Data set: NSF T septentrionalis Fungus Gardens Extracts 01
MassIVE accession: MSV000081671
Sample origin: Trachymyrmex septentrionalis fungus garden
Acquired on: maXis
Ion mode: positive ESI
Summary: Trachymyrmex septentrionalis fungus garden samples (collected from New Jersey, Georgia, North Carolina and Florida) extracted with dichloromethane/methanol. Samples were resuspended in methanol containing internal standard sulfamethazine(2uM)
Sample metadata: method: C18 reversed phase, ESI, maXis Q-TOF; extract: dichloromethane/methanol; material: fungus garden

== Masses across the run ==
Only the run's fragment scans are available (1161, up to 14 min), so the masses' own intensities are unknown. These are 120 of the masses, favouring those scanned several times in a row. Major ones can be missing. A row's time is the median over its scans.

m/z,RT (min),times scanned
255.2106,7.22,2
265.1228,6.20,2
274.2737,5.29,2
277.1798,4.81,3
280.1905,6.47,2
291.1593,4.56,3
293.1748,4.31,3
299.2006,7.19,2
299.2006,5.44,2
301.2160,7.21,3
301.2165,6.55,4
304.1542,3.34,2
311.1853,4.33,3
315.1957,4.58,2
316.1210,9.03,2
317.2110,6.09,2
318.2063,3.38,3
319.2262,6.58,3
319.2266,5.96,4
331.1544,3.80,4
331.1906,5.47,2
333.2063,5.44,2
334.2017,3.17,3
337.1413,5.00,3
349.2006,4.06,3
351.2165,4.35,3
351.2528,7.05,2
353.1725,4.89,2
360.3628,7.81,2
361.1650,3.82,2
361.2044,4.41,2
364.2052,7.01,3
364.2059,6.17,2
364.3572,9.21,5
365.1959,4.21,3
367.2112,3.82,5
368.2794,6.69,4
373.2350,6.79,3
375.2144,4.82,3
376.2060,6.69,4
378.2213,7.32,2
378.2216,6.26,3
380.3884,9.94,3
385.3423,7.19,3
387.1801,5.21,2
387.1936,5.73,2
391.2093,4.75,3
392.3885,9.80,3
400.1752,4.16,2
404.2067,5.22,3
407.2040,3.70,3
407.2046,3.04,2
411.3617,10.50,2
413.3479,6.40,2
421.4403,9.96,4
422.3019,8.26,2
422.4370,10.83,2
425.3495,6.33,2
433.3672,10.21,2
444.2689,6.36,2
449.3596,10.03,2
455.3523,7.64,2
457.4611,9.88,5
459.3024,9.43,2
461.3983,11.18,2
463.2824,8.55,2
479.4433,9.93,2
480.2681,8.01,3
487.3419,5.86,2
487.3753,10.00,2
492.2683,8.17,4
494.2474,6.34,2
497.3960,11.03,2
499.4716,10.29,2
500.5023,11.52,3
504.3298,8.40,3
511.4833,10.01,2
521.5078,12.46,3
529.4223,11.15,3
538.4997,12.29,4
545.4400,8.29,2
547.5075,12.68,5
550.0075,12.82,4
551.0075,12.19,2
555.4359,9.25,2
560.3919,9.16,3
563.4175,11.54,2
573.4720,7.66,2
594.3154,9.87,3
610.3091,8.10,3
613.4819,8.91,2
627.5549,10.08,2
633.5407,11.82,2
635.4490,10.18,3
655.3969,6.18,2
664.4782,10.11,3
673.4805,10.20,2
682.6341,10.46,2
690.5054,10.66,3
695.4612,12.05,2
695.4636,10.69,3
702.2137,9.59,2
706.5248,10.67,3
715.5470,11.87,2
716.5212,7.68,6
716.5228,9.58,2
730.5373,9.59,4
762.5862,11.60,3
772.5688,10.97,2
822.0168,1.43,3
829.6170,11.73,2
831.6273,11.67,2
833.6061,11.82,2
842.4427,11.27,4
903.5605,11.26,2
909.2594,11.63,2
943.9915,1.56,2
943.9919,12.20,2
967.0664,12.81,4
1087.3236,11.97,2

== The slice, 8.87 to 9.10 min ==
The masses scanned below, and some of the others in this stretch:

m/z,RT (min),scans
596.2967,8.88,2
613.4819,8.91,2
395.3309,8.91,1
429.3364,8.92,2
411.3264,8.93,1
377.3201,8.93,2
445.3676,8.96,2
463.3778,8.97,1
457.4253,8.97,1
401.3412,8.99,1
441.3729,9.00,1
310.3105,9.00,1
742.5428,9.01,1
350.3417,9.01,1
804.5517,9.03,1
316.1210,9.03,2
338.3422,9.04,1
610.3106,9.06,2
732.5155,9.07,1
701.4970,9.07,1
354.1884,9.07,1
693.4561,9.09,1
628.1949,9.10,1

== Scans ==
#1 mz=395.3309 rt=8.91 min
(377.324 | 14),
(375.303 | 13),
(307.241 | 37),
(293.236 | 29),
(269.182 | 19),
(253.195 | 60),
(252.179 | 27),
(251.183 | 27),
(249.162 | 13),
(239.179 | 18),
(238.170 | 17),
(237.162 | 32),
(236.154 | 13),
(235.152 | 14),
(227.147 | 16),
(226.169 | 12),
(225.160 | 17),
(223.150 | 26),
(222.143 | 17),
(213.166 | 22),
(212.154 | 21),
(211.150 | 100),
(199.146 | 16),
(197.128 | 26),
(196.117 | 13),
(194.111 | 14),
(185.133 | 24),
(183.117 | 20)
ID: Ion formula probably C28H43O+. A better scan would help confirm this. Much of the strong signal is not assigned to this ion.

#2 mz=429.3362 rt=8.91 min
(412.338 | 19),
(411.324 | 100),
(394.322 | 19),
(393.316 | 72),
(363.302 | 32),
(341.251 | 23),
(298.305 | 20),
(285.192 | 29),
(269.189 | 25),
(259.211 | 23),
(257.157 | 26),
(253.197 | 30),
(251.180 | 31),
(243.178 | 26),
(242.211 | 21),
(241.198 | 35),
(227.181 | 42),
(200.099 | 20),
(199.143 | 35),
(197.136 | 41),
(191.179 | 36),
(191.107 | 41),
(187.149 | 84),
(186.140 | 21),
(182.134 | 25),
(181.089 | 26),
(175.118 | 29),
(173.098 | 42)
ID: Composition C28H45O3+; not identified further.

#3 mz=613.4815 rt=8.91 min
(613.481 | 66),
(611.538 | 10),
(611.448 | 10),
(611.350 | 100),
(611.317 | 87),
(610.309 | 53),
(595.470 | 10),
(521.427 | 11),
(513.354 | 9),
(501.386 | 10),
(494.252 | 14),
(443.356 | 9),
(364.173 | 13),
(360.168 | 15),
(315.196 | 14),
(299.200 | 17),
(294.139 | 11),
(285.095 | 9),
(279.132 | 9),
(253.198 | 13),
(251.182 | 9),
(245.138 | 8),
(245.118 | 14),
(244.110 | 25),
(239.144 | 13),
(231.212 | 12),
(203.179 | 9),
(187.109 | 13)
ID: Ion formula probably C39H65O5+. The call may need more than this one scan. Much of the strong signal is not assigned to this ion.

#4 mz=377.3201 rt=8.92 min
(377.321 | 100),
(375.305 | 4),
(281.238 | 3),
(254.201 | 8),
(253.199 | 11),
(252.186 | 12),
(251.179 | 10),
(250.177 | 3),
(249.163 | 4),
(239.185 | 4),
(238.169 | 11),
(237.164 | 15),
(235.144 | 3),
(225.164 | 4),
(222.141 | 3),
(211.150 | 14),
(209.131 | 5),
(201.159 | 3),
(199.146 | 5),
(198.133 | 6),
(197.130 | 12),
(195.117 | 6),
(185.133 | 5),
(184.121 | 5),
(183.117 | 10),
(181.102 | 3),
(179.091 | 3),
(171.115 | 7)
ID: Ion formula probably C28H41+. A better scan would help confirm this.

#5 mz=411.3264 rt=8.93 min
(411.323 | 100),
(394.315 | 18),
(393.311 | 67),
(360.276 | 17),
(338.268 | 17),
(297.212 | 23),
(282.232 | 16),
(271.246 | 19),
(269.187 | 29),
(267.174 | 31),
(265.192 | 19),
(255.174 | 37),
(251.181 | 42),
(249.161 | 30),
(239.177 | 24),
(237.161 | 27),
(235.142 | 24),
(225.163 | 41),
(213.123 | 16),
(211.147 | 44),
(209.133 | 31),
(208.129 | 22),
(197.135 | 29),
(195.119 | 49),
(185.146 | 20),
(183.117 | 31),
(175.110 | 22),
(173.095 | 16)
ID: Ion formula probably C28H43O2+. Much of the strong signal is not assigned to this ion.

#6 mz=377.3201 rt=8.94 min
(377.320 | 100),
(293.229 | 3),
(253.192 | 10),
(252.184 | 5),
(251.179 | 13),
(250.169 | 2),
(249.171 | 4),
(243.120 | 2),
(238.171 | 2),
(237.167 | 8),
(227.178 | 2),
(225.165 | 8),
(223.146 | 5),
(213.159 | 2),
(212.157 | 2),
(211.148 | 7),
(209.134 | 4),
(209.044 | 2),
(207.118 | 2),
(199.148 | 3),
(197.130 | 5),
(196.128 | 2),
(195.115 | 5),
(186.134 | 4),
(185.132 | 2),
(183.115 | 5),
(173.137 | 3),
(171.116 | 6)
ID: Ion formula probably C28H41+.

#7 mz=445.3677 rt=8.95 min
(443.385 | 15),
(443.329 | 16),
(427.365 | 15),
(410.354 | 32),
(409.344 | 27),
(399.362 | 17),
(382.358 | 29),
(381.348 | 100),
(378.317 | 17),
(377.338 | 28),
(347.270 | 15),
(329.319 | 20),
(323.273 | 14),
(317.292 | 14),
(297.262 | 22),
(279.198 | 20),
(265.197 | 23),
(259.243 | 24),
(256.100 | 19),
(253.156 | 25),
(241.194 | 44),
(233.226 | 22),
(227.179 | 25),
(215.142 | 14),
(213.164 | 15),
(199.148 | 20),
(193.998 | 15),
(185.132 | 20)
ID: Ion formula probably C29H49O3+. Much of the strong signal is not assigned to this ion.

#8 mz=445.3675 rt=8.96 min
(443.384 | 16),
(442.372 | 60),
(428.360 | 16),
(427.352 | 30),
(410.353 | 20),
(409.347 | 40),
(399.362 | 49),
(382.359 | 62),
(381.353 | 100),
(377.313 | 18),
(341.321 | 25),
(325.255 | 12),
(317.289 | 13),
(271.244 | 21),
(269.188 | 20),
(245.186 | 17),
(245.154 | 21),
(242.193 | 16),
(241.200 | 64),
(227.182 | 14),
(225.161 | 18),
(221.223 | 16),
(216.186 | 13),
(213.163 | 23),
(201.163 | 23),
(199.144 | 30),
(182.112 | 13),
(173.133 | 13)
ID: Ion formula probably C29H49O3+.

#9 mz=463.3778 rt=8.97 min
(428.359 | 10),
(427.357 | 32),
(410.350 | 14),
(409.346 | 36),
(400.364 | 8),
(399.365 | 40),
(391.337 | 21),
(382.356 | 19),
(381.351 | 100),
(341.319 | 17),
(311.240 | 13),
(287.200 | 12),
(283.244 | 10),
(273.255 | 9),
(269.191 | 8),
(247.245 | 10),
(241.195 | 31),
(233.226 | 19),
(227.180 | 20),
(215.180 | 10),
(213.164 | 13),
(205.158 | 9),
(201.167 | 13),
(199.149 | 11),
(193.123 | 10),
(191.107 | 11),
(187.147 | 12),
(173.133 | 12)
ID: Likely formula C29H50O4 ([M+H]+, ion C29H51O4+). Estimated probability 0.73.
Assigned peaks:
  m/z 427.357 C29H47O2+ (loss of 2 H2O)
  m/z 409.346 C29H45O+ (loss of 3 H2O)
  m/z 391.337 C29H43+
  m/z 381.351 C28H45+
  m/z 341.319 C25H41+
  m/z 241.195 C18H25+
  m/z 233.226 C17H29+
  m/z 227.180 C17H23+
  m/z 215.180 C16H23+
  m/z 213.164 C16H21+
  m/z 205.158 C14H21O+
  m/z 193.123 C12H17O2+
  m/z 191.107 C12H15O2+
  m/z 187.147 C14H19+
  m/z 173.133 C13H17+

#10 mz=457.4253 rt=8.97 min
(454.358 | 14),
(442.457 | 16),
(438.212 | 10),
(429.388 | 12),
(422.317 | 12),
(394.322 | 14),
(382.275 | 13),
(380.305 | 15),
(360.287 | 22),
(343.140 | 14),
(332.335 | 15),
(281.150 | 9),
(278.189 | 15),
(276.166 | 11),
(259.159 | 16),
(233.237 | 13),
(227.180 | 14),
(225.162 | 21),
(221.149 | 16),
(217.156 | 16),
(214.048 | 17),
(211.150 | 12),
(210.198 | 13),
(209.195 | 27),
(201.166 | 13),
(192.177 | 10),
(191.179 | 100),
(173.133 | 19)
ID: Ion formula probably C28H57O4+. Much of the strong signal is not assigned to this ion.

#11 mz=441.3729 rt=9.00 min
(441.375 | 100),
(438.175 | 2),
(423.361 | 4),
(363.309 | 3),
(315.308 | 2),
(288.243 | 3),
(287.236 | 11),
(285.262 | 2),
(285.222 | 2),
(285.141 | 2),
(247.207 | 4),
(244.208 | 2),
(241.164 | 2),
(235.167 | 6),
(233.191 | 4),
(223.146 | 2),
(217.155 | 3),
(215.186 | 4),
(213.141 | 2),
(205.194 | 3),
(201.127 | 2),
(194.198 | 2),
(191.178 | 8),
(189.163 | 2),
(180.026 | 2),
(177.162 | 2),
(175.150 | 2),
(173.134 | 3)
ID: Composition C30H49O2+; not identified further.

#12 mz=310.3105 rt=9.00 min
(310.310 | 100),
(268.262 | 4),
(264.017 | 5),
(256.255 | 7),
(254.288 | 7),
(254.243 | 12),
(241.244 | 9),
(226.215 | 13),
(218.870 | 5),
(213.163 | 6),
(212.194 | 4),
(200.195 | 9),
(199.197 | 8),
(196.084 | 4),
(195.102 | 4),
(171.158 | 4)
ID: Ion formula probably C20H40NO+. A better scan would help confirm this.

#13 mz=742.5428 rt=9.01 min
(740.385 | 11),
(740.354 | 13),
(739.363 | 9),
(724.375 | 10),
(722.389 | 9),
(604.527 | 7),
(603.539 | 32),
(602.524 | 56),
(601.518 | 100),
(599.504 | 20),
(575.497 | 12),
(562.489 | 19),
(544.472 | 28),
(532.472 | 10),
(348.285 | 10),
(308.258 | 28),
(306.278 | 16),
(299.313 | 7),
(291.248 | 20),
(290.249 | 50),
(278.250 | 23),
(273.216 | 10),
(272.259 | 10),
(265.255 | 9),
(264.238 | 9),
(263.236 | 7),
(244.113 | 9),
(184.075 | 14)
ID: Ion formula probably C41H76NO10+. A better scan would help confirm this. Estimated probability 0.77.
Assigned peaks:
  m/z 602.524 C39H70O4+•
  m/z 601.518 C39H69O4+
  m/z 599.504 C39H67O4+
  m/z 544.472 C35H62NO3+
  m/z 532.472 C34H62NO3+
  m/z 308.258 C19H34NO2+
  m/z 306.278 C20H36NO+
  m/z 290.249 C19H32NO+
  m/z 272.259 C16H34NO2+
  m/z 263.236 C18H31O+
  m/z 244.113 C18H14N+
  m/z 184.075 C12H10NO+

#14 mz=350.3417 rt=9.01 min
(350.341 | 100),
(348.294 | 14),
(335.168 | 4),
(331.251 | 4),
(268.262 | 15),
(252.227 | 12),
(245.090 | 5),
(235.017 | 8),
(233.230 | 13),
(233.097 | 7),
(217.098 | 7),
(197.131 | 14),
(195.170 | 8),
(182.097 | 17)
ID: Composition C23H44NO+; not identified further. A better scan would help confirm this.

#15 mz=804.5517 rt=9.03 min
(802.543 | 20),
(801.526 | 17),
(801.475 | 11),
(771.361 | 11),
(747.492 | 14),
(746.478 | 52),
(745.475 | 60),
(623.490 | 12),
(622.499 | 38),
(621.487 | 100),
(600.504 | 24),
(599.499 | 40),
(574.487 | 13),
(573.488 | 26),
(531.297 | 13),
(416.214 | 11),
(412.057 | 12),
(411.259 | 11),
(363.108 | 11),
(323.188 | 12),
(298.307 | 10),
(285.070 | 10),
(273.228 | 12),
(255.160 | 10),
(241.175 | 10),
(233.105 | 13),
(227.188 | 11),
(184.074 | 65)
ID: Likely the lipid PC 38:7 (C46H78NO8P, [M+H]+). Estimated probability 0.88.
Assigned peaks:
  m/z 747.492 C43H72O8P+ (loss of C3H7N)
  m/z 746.478 C42H69NO8P+ (loss of C4H10)
  m/z 622.499 C44H64NO+
  m/z 573.488 C37H65O4+
  m/z 323.188 C21H25NO2+•
  m/z 255.160 C14H23O4+
  m/z 233.105 C13H15NO3+•
  m/z 184.074 C5H15NO4P+

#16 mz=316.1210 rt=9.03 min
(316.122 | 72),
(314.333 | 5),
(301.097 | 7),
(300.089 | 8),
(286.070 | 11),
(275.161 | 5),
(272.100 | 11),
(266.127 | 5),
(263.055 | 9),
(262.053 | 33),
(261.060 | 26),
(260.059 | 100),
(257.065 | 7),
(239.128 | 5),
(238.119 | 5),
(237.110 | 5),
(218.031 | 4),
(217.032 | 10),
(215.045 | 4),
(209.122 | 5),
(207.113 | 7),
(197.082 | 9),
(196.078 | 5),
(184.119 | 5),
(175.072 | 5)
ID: [M+H]+ of C17H18ClN3O; best candidate, uncertain: Bumetrizole, Cc1cc(-n2nc3ccc(Cl)cc3n2)c(O)c(C(C)(C)C)c1. A better scan would help confirm this. Estimated probability 0.58.
Ranked candidates for C17H18ClN3O [M+H]+:
  Bumetrizole, Cc1cc(-n2nc3ccc(Cl)cc3n2)c(O)c(C(C)(C)C)c1 0.58
  none of these 0.42
Assigned peaks:
  m/z 316.122 precursor
  m/z 300.089 C16H15ClN3O+ (loss of CH4)
  m/z 260.059 C13H11ClN3O+ (loss of C4H8)

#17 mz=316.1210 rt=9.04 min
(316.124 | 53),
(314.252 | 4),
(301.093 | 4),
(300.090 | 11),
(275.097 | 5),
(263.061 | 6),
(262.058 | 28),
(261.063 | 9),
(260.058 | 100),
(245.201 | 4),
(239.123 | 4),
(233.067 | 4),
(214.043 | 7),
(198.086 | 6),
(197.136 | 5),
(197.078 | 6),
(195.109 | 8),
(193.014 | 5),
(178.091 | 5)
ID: Losses from the precursor: C4H8 to 260.058. Candidate ion formulas, none certain: C14H22NO5S+, score 0.16. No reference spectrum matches.

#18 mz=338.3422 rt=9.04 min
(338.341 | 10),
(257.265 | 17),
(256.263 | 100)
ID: [M+H]+ of C22H43NO; a weak lead is N-cyclohexylhexadecanamide, CCCCCCCCCCCCCCCC(=O)NC1CCCCC1 or something close to it. A better scan would help confirm this. Estimated probability 0.67.
Assigned peaks:
  m/z 338.341 precursor
  m/z 256.263 C16H34NO+ (loss of C6H10)

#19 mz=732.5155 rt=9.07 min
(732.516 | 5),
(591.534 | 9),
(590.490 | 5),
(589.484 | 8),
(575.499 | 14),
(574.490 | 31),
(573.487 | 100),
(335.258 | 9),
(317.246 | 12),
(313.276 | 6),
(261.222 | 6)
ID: Ion formula probably C39H75NO9P+. Estimated probability 0.61.
Assigned peaks:
  m/z 732.516 precursor
  m/z 591.534 C38H71O4+
  m/z 590.490 C33H69NO5P+
  m/z 589.484 C37H65O5+
  m/z 573.487 C37H65O4+
  m/z 335.258 C21H35O3+
  m/z 317.246 C21H33O2+
  m/z 261.222 C18H29O+

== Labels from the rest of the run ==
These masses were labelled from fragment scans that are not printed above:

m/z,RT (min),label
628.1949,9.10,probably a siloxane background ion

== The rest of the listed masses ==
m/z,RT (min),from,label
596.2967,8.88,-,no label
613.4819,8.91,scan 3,tentatively C39H65O5+ (the spectrum may be mixed)
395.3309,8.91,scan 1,tentatively C28H43O+ (the spectrum may be mixed)
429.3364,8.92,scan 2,probably C28H45O3+
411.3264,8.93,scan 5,tentatively C28H43O2+ (the spectrum may be mixed)
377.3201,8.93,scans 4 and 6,tentatively C28H41+
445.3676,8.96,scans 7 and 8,tentatively C29H49O3+ (the spectrum may be mixed)
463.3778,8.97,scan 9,probably C29H50O4 [M+H]+
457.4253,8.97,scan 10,tentatively C28H57O4+ (the spectrum may be mixed)
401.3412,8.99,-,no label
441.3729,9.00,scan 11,probably C30H49O2+
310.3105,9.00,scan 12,tentatively C20H40NO+
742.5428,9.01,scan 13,tentatively C41H76NO10+
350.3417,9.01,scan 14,probably C23H44NO+
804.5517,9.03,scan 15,"likely PC 38:7, C46H78NO8P [M+H]+"
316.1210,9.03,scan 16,"tentatively Bumetrizole, C17H18ClN3O [M+H]+, usually a lab contaminant"
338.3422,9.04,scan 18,"tentatively N-cyclohexylhexadecanamide or an isomer, C22H43NO [M+H]+, usually a lab contaminant"
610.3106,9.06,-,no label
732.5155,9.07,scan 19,tentatively C39H75NO9P+
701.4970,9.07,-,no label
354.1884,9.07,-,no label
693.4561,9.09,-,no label